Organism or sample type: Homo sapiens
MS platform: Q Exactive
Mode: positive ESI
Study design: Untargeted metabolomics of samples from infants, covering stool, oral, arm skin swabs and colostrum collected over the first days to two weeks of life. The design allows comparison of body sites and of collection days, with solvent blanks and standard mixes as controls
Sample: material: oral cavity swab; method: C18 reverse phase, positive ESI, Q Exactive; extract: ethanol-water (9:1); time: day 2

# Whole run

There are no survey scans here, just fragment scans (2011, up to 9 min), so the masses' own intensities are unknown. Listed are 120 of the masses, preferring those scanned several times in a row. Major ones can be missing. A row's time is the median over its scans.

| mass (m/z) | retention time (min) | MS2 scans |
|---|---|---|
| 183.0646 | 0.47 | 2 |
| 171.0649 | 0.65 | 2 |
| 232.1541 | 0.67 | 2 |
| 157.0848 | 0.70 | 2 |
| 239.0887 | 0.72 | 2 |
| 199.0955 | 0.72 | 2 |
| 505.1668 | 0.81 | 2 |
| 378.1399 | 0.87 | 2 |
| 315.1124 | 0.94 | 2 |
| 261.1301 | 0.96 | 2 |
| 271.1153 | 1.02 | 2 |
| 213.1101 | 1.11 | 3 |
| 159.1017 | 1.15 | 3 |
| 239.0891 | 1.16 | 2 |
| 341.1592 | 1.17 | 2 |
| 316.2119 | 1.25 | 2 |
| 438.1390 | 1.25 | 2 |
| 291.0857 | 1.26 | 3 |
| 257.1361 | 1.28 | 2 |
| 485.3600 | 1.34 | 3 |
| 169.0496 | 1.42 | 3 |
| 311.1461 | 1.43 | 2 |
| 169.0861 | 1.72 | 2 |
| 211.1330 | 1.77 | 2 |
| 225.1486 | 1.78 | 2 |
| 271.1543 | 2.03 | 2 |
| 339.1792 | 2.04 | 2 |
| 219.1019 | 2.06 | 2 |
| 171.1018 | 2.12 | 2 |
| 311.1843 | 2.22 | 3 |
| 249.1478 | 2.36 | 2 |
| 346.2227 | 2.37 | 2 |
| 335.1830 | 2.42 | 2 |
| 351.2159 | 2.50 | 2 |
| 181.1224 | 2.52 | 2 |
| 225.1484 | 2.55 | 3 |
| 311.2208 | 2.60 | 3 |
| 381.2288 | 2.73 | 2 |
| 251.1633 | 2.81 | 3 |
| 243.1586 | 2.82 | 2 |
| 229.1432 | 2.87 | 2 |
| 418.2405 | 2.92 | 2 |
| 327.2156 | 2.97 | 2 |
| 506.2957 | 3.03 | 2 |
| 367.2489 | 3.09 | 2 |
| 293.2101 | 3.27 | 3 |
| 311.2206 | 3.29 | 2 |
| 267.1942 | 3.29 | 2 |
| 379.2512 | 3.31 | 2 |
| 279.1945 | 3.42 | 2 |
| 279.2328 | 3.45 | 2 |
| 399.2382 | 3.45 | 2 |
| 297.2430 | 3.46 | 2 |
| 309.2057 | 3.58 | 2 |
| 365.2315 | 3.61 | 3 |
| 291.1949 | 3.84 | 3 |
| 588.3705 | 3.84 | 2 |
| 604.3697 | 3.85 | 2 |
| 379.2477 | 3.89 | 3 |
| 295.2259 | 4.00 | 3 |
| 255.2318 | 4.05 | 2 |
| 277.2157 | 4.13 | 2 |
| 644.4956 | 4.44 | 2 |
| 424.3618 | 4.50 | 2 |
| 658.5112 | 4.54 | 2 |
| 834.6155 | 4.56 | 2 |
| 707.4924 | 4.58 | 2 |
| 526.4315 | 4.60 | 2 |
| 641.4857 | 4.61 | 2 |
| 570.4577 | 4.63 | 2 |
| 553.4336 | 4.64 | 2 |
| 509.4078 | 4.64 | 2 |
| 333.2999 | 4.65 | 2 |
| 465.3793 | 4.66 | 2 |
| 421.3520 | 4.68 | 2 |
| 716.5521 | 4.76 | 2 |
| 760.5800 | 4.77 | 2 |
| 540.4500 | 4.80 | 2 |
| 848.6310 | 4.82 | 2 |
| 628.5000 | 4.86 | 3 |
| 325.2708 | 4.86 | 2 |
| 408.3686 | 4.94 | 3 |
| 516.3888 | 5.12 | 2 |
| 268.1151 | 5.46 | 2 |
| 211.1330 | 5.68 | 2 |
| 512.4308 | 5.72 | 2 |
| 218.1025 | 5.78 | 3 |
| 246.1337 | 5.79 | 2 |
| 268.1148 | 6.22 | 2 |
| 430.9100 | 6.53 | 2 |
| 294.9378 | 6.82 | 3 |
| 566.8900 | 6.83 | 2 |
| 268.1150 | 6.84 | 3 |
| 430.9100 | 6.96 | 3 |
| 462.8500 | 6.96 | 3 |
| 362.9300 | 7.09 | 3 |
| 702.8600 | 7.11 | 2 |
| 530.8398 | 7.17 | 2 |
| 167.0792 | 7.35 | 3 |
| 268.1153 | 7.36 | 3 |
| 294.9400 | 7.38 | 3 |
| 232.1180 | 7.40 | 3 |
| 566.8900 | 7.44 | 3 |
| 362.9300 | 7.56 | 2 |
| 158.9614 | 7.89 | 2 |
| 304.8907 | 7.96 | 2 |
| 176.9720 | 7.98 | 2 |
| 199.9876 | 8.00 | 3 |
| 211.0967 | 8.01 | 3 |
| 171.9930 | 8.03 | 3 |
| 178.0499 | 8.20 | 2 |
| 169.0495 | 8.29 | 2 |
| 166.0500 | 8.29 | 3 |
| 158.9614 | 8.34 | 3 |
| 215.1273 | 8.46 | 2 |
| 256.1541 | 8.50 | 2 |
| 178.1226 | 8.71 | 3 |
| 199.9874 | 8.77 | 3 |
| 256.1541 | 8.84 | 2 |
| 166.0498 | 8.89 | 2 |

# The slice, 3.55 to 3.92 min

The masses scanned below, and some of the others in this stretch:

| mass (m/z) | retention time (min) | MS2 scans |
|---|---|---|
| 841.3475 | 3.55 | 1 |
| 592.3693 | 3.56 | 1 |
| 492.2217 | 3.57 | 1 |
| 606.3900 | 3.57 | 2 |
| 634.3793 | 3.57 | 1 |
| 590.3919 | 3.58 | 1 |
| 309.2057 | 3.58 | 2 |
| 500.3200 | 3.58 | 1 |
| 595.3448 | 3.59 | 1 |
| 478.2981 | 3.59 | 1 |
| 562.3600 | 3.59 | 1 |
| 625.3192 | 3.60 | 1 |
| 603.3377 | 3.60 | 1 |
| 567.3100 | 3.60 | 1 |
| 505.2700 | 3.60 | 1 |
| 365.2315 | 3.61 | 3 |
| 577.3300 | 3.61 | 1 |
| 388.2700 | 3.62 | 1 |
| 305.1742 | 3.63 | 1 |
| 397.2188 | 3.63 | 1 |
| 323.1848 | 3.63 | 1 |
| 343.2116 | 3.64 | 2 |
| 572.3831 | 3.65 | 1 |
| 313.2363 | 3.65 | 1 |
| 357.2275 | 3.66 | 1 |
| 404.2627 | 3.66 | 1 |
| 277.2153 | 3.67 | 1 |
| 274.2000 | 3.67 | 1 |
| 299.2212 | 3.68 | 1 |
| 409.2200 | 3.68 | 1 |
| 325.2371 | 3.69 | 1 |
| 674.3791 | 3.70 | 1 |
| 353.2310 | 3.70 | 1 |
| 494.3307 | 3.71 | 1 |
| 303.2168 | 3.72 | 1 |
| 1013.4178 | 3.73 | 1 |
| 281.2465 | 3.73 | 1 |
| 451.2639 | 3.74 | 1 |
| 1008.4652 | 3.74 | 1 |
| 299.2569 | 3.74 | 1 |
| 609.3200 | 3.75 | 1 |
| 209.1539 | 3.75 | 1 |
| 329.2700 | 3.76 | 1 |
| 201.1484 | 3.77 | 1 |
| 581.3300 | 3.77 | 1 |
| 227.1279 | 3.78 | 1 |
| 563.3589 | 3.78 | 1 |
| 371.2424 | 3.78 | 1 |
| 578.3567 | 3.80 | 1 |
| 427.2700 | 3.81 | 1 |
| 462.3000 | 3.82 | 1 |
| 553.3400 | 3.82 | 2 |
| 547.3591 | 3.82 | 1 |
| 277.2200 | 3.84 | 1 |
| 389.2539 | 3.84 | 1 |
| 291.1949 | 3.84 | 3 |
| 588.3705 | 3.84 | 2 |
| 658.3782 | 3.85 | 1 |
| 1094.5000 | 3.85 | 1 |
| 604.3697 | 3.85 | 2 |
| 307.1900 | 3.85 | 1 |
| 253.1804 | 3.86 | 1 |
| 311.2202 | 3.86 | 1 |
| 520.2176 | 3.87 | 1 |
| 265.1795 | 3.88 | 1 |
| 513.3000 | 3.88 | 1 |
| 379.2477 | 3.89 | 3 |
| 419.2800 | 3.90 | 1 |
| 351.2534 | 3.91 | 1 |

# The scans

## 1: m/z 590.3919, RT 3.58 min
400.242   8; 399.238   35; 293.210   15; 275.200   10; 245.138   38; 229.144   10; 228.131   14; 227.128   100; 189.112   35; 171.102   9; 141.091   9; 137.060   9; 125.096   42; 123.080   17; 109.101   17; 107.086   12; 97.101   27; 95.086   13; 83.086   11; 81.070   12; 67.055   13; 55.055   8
Tentative composition C30H56NO10+. Another ion of the same compound would help confirm this.
Assigned peaks: 399.238 = C21H35O7+; 293.210 = C18H29O3+; 275.200 = C18H27O2+; 245.138 = C12H21O5+; 229.144 = C12H21O4+; 227.128 = C12H19O4+; 189.112 = C9H17O4+; 171.102 = C9H15O3+; 141.091 = C8H13O2+; 137.060 = C8H9O2+; 109.101 = C8H13+; 107.086 = C8H11+; 97.101 = C7H13+; 95.086 = C7H11+; 83.086 = C6H11+; 81.070 = C6H9+; 67.055 = C5H7+; 55.055 = C4H7+

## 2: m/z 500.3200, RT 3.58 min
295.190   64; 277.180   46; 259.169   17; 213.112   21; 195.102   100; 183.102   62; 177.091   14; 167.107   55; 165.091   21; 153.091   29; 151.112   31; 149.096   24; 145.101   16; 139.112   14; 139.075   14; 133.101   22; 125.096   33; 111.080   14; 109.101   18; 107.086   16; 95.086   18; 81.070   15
C26H46NO8+; most likely C26H42O8 as [M+NH4]+. No structure assigned.
Assigned peaks: 295.190 = C17H27O4+; 277.180 = C17H25O3+; 259.169 = C17H23O2+; 213.112 = C11H17O4+; 195.102 = C11H15O3+; 183.102 = C10H15O3+; 177.091 = C11H13O2+; 167.107 = C10H15O2+; 165.091 = C10H13O2+; 153.091 = C9H13O2+; 151.112 = C10H15O+; 149.096 = C10H13O+; 145.101 = C11H13+; 139.112 = C9H15O+; 139.075 = C8H11O2+; 133.101 = C10H13+; 111.080 = C7H11O+; 109.101 = C8H13+; 107.086 = C8H11+; 95.086 = C7H11+; 81.070 = C6H9+

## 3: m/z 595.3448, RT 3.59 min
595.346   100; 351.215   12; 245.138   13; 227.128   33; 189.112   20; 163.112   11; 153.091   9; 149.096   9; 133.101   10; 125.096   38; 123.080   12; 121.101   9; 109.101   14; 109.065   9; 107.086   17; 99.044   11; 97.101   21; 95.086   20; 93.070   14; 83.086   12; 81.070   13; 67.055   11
Tentative composition C32H51O10+. A better scan would help confirm this.
Assigned peaks: 595.346 = precursor; 351.215 = C20H31O5+; 245.138 = C12H21O5+; 227.128 = C12H19O4+; 189.112 = C9H17O4+; 163.112 = C11H15O+; 153.091 = C9H13O2+; 149.096 = C10H13O+; 133.101 = C10H13+; 109.101 = C8H13+; 109.065 = C7H9O+; 107.086 = C8H11+; 99.044 = C5H7O2+; 97.101 = C7H13+; 95.086 = C7H11+; 93.070 = C7H9+; 83.086 = C6H11+; 81.070 = C6H9+; 67.055 = C5H7+

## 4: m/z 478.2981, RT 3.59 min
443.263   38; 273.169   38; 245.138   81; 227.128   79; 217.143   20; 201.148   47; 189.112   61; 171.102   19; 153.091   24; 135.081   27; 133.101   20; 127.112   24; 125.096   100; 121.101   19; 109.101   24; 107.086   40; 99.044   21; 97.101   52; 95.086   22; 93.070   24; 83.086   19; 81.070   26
C23H44NO9+; most likely C23H40O9 as [M+NH4]+. No structure assigned.
Assigned peaks: 443.263 = C23H39O8+ (loss of H2O + NH3); 273.169 = C14H25O5+; 245.138 = C12H21O5+; 227.128 = C12H19O4+; 217.143 = C11H21O4+; 201.148 = C11H21O3+; 189.112 = C9H17O4+; 171.102 = C9H15O3+; 153.091 = C9H13O2+; 133.101 = C10H13+; 127.112 = C8H15O+; 109.101 = C8H13+; 107.086 = C8H11+; 99.044 = C5H7O2+; 97.101 = C7H13+; 95.086 = C7H11+; 93.070 = C7H9+; 83.086 = C6H11+; 81.070 = C6H9+

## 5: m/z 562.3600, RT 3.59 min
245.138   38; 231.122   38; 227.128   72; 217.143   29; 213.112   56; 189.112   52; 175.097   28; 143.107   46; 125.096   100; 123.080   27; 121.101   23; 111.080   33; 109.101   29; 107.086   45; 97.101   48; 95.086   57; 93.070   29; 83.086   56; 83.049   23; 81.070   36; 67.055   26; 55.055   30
Tentative composition C28H52NO10+. Another ion of the same compound would help confirm this.
Assigned peaks: 245.138 = C12H21O5+; 231.122 = C11H19O5+; 227.128 = C12H19O4+; 217.143 = C11H21O4+; 213.112 = C11H17O4+; 189.112 = C9H17O4+; 175.097 = C8H15O4+; 143.107 = C8H15O2+; 111.080 = C7H11O+; 109.101 = C8H13+; 107.086 = C8H11+; 97.101 = C7H13+; 95.086 = C7H11+; 93.070 = C7H9+; 83.086 = C6H11+; 83.049 = C5H7O+; 81.070 = C6H9+; 67.055 = C5H7+; 55.055 = C4H7+

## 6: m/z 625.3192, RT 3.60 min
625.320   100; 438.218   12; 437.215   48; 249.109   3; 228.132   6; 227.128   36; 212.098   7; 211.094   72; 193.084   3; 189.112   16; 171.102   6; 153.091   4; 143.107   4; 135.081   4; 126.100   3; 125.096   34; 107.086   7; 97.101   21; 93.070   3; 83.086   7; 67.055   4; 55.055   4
Tentative composition C30H50NaO12+.
Assigned peaks: 625.320 = precursor; 249.109 = C12H18NaO4+; 227.128 = C12H19O4+; 211.094 = C9H16NaO4+; 189.112 = C9H17O4+; 171.102 = C9H15O3+; 153.091 = C9H13O2+; 143.107 = C8H15O2+; 107.086 = C8H11+; 97.101 = C7H13+; 93.070 = C7H9+; 83.086 = C6H11+; 67.055 = C5H7+; 55.055 = C4H7+

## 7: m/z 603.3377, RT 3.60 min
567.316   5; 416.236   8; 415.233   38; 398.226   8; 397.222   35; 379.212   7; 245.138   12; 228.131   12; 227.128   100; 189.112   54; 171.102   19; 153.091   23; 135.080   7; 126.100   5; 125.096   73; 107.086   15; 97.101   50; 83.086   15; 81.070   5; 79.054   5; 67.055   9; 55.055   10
Tentative composition C30H51O12+.
Assigned peaks: 567.316 = C30H47O10+ (loss of 2 H2O); 415.233 = C21H35O8+; 397.222 = C21H33O7+; 379.212 = C21H31O6+; 245.138 = C12H21O5+; 227.128 = C12H19O4+; 189.112 = C9H17O4+; 171.102 = C9H15O3+; 153.091 = C9H13O2+; 107.086 = C8H11+; 97.101 = C7H13+; 83.086 = C6H11+; 81.070 = C6H9+; 79.054 = C6H7+; 67.055 = C5H7+; 55.055 = C4H7+

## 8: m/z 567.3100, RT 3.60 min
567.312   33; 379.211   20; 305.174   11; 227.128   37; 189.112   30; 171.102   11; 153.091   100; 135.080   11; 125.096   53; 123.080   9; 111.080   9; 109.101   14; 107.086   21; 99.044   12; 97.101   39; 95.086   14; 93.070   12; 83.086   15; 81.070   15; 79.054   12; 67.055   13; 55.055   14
Tentative formulas, best first: C37H43O5+ 0.18. Fragments with one fitting formula: 109.101 C8H13+, 107.086 C8H11+, 97.101 C7H13+, 95.086 C7H11+, 93.070 C7H9+, 83.086 C6H11+, 81.070 C6H9+, 79.054 C6H7+, 67.055 C5H7+, 55.055 C4H7+.

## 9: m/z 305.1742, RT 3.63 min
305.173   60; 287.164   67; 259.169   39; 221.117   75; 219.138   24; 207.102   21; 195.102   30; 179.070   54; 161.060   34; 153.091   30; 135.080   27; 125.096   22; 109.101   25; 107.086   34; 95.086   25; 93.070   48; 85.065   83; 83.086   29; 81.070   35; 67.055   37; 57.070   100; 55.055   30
Tentative composition C18H25O4+.
Assigned peaks: 305.173 = precursor; 287.164 = C18H23O3+ (loss of H2O); 259.169 = C17H23O2+ (loss of CH2O2); 221.117 = C13H17O3+ (loss of C5H8O); 219.138 = C14H19O2+ (loss of C4H6O2); 207.102 = C12H15O3+ (loss of C6H10O); 195.102 = C11H15O3+; 179.070 = C10H11O3+; 161.060 = C10H9O2+; 153.091 = C9H13O2+; 109.101 = C8H13+; 107.086 = C8H11+; 95.086 = C7H11+; 93.070 = C7H9+; 85.065 = C5H9O+; 83.086 = C6H11+; 81.070 = C6H9+; 67.055 = C5H7+; 57.070 = C4H9+; 55.055 = C4H7+

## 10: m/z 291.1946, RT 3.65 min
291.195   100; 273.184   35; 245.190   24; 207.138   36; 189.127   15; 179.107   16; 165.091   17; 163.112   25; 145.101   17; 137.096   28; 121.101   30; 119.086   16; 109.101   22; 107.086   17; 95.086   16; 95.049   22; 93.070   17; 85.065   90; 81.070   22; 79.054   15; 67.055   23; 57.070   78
The ion is C18H27O3+.
Assigned peaks: 291.195 = precursor; 273.184 = C18H25O2+ (loss of H2O); 245.190 = C17H25O+ (loss of CH2O2); 207.138 = C13H19O2+ (loss of C5H8O); 189.127 = C13H17O+; 179.107 = C11H15O2+; 165.091 = C10H13O2+; 163.112 = C11H15O+; 145.101 = C11H13+; 137.096 = C9H13O+; 119.086 = C9H11+; 109.101 = C8H13+; 107.086 = C8H11+; 95.086 = C7H11+; 95.049 = C6H7O+; 93.070 = C7H9+; 85.065 = C5H9O+; 81.070 = C6H9+; 79.054 = C6H7+; 67.055 = C5H7+; 57.070 = C4H9+

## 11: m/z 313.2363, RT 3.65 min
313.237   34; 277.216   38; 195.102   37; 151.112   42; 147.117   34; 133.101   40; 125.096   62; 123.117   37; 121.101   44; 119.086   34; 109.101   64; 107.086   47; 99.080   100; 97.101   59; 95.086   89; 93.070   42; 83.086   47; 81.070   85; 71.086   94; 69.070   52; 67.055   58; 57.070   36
The ion is C18H33O4+.
Assigned peaks: 313.237 = precursor; 277.216 = C18H29O2+ (loss of 2 H2O); 151.112 = C10H15O+; 147.117 = C11H15+; 133.101 = C10H13+; 123.117 = C9H15+; 119.086 = C9H11+; 109.101 = C8H13+; 107.086 = C8H11+; 99.080 = C6H11O+; 97.101 = C7H13+; 95.086 = C7H11+; 93.070 = C7H9+; 83.086 = C6H11+; 81.070 = C6H9+; 71.086 = C5H11+; 69.070 = C5H9+; 67.055 = C5H7+; 57.070 = C4H9+
Structure candidates, most likely first: 9-hydroxy-9-(4-hydroxy-5-pentyloxolan-2-yl)nonanoic acid, CCCCCC1OC(C(O)CCCCCCCC(=O)O)CC1O as [M+H-H2O]+ 0.07; CCCCCC1OC1CC1OC1CCCCCCCC(=O)O as [M+H]+ 0.05; not listed 0.88

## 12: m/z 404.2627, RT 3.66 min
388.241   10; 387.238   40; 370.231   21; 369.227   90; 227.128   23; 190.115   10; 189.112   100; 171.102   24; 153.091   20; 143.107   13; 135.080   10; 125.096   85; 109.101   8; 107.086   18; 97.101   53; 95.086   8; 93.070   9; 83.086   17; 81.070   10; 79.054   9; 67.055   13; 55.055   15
C20H38NO7+; most likely C20H34O7 as [M+NH4]+. No structure assigned.
Assigned peaks: 387.238 = C20H35O7+ (loss of NH3); 369.227 = C20H33O6+ (loss of H2O + NH3); 227.128 = C12H19O4+; 189.112 = C9H17O4+; 171.102 = C9H15O3+; 153.091 = C9H13O2+; 143.107 = C8H15O2+; 109.101 = C8H13+; 107.086 = C8H11+; 97.101 = C7H13+; 95.086 = C7H11+; 93.070 = C7H9+; 83.086 = C6H11+; 81.070 = C6H9+; 79.054 = C6H7+; 67.055 = C5H7+; 55.055 = C4H7+

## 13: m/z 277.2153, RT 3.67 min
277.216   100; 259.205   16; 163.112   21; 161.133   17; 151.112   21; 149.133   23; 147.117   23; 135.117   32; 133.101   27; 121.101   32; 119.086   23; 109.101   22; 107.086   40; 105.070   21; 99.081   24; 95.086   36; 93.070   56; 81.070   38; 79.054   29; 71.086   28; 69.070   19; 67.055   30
The ion is C18H29O2+.
Assigned peaks: 277.216 = precursor; 259.205 = C18H27O+ (loss of H2O); 163.112 = C11H15O+; 161.133 = C12H17+; 151.112 = C10H15O+; 149.133 = C11H17+; 147.117 = C11H15+; 135.117 = C10H15+; 133.101 = C10H13+; 119.086 = C9H11+; 109.101 = C8H13+; 107.086 = C8H11+; 105.070 = C8H9+; 99.081 = C6H11O+; 95.086 = C7H11+; 93.070 = C7H9+; 81.070 = C6H9+; 79.054 = C6H7+; 71.086 = C5H11+; 69.070 = C5H9+; 67.055 = C5H7+

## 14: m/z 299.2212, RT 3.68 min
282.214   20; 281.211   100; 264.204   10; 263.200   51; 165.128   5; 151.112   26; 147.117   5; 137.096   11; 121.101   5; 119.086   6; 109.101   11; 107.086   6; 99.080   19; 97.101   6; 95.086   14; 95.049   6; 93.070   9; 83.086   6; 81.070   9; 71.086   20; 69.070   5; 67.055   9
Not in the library, but it fragments like FA 18:2;O offset by +1.9793 = +O -CH2. That gives C17H30O4 ([M+H]+). The scaffold is a hypothesis.
Assigned peaks: 281.211 = C17H29O3+ (loss of H2O); 263.200 = C17H27O2+ (loss of 2 H2O); 165.128 = C11H17O+; 151.112 = C10H15O+; 147.117 = C11H15+; 137.096 = C9H13O+; 119.086 = C9H11+; 109.101 = C8H13+; 107.086 = C8H11+; 99.080 = C6H11O+; 97.101 = C7H13+; 95.086 = C7H11+; 95.049 = C6H7O+; 93.070 = C7H9+; 83.086 = C6H11+; 81.070 = C6H9+; 71.086 = C5H11+; 69.070 = C5H9+; 67.055 = C5H7+

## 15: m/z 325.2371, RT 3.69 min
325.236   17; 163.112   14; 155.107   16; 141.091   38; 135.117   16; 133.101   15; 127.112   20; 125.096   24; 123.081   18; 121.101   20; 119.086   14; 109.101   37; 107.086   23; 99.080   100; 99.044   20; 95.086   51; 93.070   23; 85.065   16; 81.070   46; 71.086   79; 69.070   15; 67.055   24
Tentative composition C19H33O4+.
Assigned peaks: 325.236 = precursor; 163.112 = C11H15O+; 155.107 = C9H15O2+; 141.091 = C8H13O2+; 135.117 = C10H15+; 133.101 = C10H13+; 127.112 = C8H15O+; 119.086 = C9H11+; 109.101 = C8H13+; 107.086 = C8H11+; 99.080 = C6H11O+; 99.044 = C5H7O2+; 95.086 = C7H11+; 93.070 = C7H9+; 85.065 = C5H9O+; 81.070 = C6H9+; 71.086 = C5H11+; 69.070 = C5H9+; 67.055 = C5H7+

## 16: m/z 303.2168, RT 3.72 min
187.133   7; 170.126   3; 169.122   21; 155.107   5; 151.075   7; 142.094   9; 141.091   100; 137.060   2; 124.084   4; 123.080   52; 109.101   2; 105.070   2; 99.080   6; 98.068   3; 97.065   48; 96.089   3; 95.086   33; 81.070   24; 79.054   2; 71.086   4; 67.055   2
C16H31O5+; most likely C16H30O5 as [M+H]+. No structure assigned.
Assigned peaks: 187.133 = C10H19O3+; 169.122 = C10H17O2+; 155.107 = C9H15O2+; 151.075 = C9H11O2+; 141.091 = C8H13O2+; 99.080 = C6H11O+; 97.065 = C6H9O+; 95.086 = C7H11+; 81.070 = C6H9+; 71.086 = C5H11+

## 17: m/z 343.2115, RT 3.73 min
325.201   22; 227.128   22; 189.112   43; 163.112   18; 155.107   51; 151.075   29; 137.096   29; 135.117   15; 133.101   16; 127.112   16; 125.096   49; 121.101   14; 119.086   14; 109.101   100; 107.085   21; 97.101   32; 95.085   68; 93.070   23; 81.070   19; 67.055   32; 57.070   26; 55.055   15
The ion is C18H31O6+.
Assigned peaks: 325.201 = C18H29O5+ (loss of H2O); 227.128 = C12H19O4+; 189.112 = C9H17O4+; 163.112 = C11H15O+; 155.107 = C9H15O2+; 151.075 = C9H11O2+; 137.096 = C9H13O+; 135.117 = C10H15+; 133.101 = C10H13+; 127.112 = C8H15O+; 119.086 = C9H11+; 109.101 = C8H13+; 107.085 = C8H11+; 97.101 = C7H13+; 95.085 = C7H11+; 93.070 = C7H9+; 81.070 = C6H9+; 67.055 = C5H7+; 57.070 = C4H9+; 55.055 = C4H7+

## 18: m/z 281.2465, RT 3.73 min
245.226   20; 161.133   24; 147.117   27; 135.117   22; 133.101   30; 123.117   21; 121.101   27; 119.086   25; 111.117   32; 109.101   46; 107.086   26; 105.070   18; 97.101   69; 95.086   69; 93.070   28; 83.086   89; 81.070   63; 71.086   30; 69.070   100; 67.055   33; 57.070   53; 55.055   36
The ion is C18H33O2+.
Assigned peaks: 245.226 = C18H29+ (loss of 2 H2O); 147.117 = C11H15+; 135.117 = C10H15+; 133.101 = C10H13+; 123.117 = C9H15+; 119.086 = C9H11+; 111.117 = C8H15+; 109.101 = C8H13+; 107.086 = C8H11+; 105.070 = C8H9+; 97.101 = C7H13+; 95.086 = C7H11+; 93.070 = C7H9+; 83.086 = C6H11+; 81.070 = C6H9+; 71.086 = C5H11+; 69.070 = C5H9+; 67.055 = C5H7+; 57.070 = C4H9+; 55.055 = C4H7+

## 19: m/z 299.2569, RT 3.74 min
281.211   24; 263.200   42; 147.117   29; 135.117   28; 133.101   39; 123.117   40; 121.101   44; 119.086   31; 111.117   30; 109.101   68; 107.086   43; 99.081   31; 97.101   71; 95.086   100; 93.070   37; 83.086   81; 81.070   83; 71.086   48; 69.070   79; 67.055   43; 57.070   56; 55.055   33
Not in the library, but it fragments like FA 18:1 offset by +15.9949 = +O. Likely C18H34O3, observed as [M+H]+. Likely change: an extra oxygen (hydroxylated or oxidized form). The formula is firmer than the structure.
Assigned peaks: 135.117 = C10H15+; 133.101 = C10H13+; 123.117 = C9H15+; 119.086 = C9H11+; 111.117 = C8H15+; 109.101 = C8H13+; 107.086 = C8H11+; 99.081 = C6H11O+; 97.101 = C7H13+; 95.086 = C7H11+; 93.070 = C7H9+; 83.086 = C6H11+; 81.070 = C6H9+; 71.086 = C5H11+; 69.070 = C5H9+; 67.055 = C5H7+; 57.070 = C4H9+; 55.055 = C4H7+

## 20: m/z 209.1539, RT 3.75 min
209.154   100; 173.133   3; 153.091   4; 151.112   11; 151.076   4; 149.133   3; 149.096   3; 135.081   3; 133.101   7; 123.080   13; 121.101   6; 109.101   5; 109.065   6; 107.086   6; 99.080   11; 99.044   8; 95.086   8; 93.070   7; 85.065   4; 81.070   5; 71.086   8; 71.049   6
C13H21O2+; most likely C13H20O2 as [M+H]+. No structure assigned.
Assigned peaks: 209.154 = precursor; 173.133 = C13H17+ (loss of 2 H2O); 153.091 = C9H13O2+ (loss of C4H8); 151.112 = C10H15O+ (loss of C3H6O); 151.076 = C9H11O2+ (loss of C4H10); 149.133 = C11H17+ (loss of C2H4O2); 149.096 = C10H13O+ (loss of C3H8O); 133.101 = C10H13+ (loss of C3H8O2); 109.101 = C8H13+; 109.065 = C7H9O+; 107.086 = C8H11+; 99.080 = C6H11O+; 99.044 = C5H7O2+; 95.086 = C7H11+; 93.070 = C7H9+; 85.065 = C5H9O+; 81.070 = C6H9+; 71.086 = C5H11+; 71.049 = C4H7O+
Structure candidates for C13H20O2 [M+H]+, most likely first: CC(=O)C=CC12OC1(C)CCCC2(C)C 0.14; hydroxy-beta-ionone, CC(=O)C=CC1=C(C)CC(O)CC1(C)C 0.04; not listed 0.82

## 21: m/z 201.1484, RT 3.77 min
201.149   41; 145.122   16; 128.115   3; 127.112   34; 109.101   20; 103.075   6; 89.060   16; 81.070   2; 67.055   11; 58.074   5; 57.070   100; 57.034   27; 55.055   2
The ion is C11H21O3+.
Assigned peaks: 201.149 = precursor; 145.122 = C8H17O2+ (loss of C3H4O); 127.112 = C8H15O+ (loss of C3H6O2); 109.101 = C8H13+ (loss of C3H8O3); 103.075 = C5H11O2+ (loss of C6H10O); 67.055 = C5H7+; 57.070 = C4H9+; 57.034 = C3H5O+

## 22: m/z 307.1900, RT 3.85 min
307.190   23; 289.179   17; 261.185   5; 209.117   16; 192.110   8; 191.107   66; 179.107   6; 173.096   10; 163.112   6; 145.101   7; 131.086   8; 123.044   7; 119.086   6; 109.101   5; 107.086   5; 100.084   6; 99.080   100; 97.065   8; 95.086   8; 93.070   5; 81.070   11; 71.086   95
The ion is C18H27O4+.
Assigned peaks: 307.190 = precursor; 289.179 = C18H25O3+ (loss of H2O); 261.185 = C17H25O2+ (loss of CH2O2); 209.117 = C12H17O3+ (loss of C6H10O); 191.107 = C12H15O2+; 179.107 = C11H15O2+; 173.096 = C12H13O+; 163.112 = C11H15O+; 145.101 = C11H13+; 131.086 = C10H11+; 123.044 = C7H7O2+; 119.086 = C9H11+; 109.101 = C8H13+; 107.086 = C8H11+; 99.080 = C6H11O+; 97.065 = C6H9O+; 95.086 = C7H11+; 93.070 = C7H9+; 81.070 = C6H9+; 71.086 = C5H11+

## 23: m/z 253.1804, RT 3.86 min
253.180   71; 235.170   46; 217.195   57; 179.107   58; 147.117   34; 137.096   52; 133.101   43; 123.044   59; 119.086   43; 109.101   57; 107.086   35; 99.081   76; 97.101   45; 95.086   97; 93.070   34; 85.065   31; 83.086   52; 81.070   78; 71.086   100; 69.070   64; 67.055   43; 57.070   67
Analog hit: FA 18:3;O | [M+H]+ | delta -42.0470 | -C3H6. Likely C15H24O3, observed as [M+H]+. The scaffold is a hypothesis.
Assigned peaks: 253.180 = precursor; 235.170 = C15H23O2+ (loss of H2O); 147.117 = C11H15+; 137.096 = C9H13O+; 133.101 = C10H13+; 119.086 = C9H11+; 109.101 = C8H13+; 107.086 = C8H11+; 99.081 = C6H11O+; 97.101 = C7H13+; 95.086 = C7H11+; 93.070 = C7H9+; 83.086 = C6H11+; 81.070 = C6H9+; 71.086 = C5H11+; 69.070 = C5H9+; 67.055 = C5H7+; 57.070 = C4H9+

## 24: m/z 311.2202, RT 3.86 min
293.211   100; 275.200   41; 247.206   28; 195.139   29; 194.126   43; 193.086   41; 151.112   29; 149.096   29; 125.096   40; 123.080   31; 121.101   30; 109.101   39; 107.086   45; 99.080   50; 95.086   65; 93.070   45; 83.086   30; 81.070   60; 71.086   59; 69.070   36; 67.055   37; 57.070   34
The ion is C18H31O4+.
Assigned peaks: 293.211 = C18H29O3+ (loss of H2O); 275.200 = C18H27O2+ (loss of 2 H2O); 247.206 = C17H27O+ (loss of CH2O2 + H2O); 195.139 = C12H19O2+; 151.112 = C10H15O+; 149.096 = C10H13O+; 109.101 = C8H13+; 107.086 = C8H11+; 99.080 = C6H11O+; 95.086 = C7H11+; 93.070 = C7H9+; 83.086 = C6H11+; 81.070 = C6H9+; 71.086 = C5H11+; 69.070 = C5H9+; 67.055 = C5H7+; 57.070 = C4H9+

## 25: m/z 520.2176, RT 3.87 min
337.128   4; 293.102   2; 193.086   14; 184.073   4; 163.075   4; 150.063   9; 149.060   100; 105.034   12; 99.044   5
C26H34NO10+; most likely C26H30O10 as [M+NH4]+. No structure assigned. Class: Benzene and substituted derivatives.
Assigned peaks: 193.086 = C11H13O3+; 149.060 = C9H9O2+; 105.034 = C7H5O+; 99.044 = C5H7O2+
Structure candidates for C26H30O10 [M+NH4]+, most likely first: O=C(CCC(=O)OCCOCCOC(=O)c1ccccc1)OCCOCCOC(=O)c1ccccc1 (in silico) 0.23; not listed 0.77

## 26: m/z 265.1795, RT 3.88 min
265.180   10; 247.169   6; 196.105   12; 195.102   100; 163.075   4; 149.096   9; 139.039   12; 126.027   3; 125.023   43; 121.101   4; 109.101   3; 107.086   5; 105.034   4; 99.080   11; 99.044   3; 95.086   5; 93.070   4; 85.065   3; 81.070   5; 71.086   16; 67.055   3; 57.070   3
The ion is C16H25O3+.
Assigned peaks: 265.180 = precursor; 247.169 = C16H23O2+ (loss of H2O); 195.102 = C11H15O3+ (loss of C5H10); 149.096 = C10H13O+; 139.039 = C7H7O3+; 125.023 = C6H5O3+; 107.086 = C8H11+; 99.080 = C6H11O+; 95.086 = C7H11+; 93.070 = C7H9+; 81.070 = C6H9+; 71.086 = C5H11+

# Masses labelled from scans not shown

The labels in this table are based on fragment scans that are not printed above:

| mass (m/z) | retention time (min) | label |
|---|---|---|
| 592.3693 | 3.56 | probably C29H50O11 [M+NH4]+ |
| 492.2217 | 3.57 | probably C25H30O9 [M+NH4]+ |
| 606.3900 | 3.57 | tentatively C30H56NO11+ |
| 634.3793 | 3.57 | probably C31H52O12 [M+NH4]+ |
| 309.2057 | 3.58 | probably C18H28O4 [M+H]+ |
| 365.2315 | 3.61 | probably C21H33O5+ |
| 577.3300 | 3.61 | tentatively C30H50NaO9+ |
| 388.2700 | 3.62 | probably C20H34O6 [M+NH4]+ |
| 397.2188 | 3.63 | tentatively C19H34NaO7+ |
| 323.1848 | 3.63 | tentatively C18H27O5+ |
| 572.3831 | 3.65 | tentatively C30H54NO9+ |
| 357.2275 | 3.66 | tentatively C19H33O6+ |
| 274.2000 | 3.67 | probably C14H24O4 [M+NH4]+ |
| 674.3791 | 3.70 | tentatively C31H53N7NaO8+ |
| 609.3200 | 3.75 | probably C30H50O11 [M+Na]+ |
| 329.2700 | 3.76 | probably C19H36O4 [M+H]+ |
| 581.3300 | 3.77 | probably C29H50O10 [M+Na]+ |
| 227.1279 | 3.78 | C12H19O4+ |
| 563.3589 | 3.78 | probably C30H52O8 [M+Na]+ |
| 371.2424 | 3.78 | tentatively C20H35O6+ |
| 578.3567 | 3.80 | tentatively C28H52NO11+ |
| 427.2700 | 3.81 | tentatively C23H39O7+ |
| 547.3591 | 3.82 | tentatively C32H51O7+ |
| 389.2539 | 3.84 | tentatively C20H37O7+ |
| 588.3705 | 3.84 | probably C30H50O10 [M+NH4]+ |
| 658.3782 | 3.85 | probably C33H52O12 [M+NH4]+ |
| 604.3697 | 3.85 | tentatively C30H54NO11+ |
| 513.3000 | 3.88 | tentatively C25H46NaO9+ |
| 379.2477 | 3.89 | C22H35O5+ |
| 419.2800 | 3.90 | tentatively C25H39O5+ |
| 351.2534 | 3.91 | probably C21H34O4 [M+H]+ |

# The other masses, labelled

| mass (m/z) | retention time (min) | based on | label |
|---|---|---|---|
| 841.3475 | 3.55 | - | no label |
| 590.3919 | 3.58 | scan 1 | tentatively C30H56NO10+ |
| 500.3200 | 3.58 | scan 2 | probably C26H42O8 [M+NH4]+ |
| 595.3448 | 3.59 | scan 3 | tentatively C32H51O10+ |
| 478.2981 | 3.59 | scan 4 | probably C23H40O9 [M+NH4]+ |
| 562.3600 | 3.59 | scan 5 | tentatively C28H52NO10+ |
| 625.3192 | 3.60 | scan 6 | tentatively C30H50NaO12+ |
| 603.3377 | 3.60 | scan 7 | tentatively C30H51O12+ |
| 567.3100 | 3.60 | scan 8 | no label |
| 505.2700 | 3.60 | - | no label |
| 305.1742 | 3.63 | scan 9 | tentatively C18H25O4+ |
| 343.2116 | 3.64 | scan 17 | C18H31O6+ |
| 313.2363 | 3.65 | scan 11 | C18H33O4+ |
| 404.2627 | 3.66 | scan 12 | probably C20H34O7 [M+NH4]+ |
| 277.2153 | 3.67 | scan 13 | C18H29O2+ |
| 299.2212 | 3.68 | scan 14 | probably C17H30O4 [M+H]+ |
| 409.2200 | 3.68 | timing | probably [M+Na]+ of the molecule that gives 404.2627 (C20H34O7) |
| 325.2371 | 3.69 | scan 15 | tentatively C19H33O4+ |
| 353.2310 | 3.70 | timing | probably [M+H-H2O]+ of the molecule that gives 388.2700 (C20H34O6) |
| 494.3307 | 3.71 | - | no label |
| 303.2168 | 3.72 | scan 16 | probably C16H30O5 [M+H]+ |
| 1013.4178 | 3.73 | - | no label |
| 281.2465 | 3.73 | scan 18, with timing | probably [M+H-H2O]+ of the molecule that gives 299.2569 (C18H34O3) |
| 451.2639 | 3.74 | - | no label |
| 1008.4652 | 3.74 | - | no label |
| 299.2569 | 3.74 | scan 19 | probably C18H34O3 [M+H]+ |
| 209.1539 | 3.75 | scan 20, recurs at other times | probably C13H20O2 [M+H]+ (perhaps background, or a peak's tail) |
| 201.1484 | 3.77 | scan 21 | C11H21O3+ |
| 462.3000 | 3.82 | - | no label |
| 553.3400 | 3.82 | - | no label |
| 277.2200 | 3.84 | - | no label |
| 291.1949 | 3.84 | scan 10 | C18H27O3+ |
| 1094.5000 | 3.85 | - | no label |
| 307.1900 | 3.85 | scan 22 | C18H27O4+ |
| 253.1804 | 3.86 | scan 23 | probably C15H24O3 [M+H]+ |
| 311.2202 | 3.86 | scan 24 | C18H31O4+ |
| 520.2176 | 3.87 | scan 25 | probably C26H30O10 [M+NH4]+ |
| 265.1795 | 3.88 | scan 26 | C16H25O3+ |

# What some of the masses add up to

- At 3.62 min, 2 masses probably come from one molecule, C20H34O6: 388.2700 [M+NH4]+ and 353.2310 [M+H-H2O]+.
- At 3.66 min, 2 masses probably come from one molecule, C20H34O7: 404.2627 [M+NH4]+ and 409.2200 [M+Na]+.
- At 3.74 min, 2 masses probably come from one molecule, C18H34O3: 299.2569 [M+H]+ and 281.2465 [M+H-H2O]+.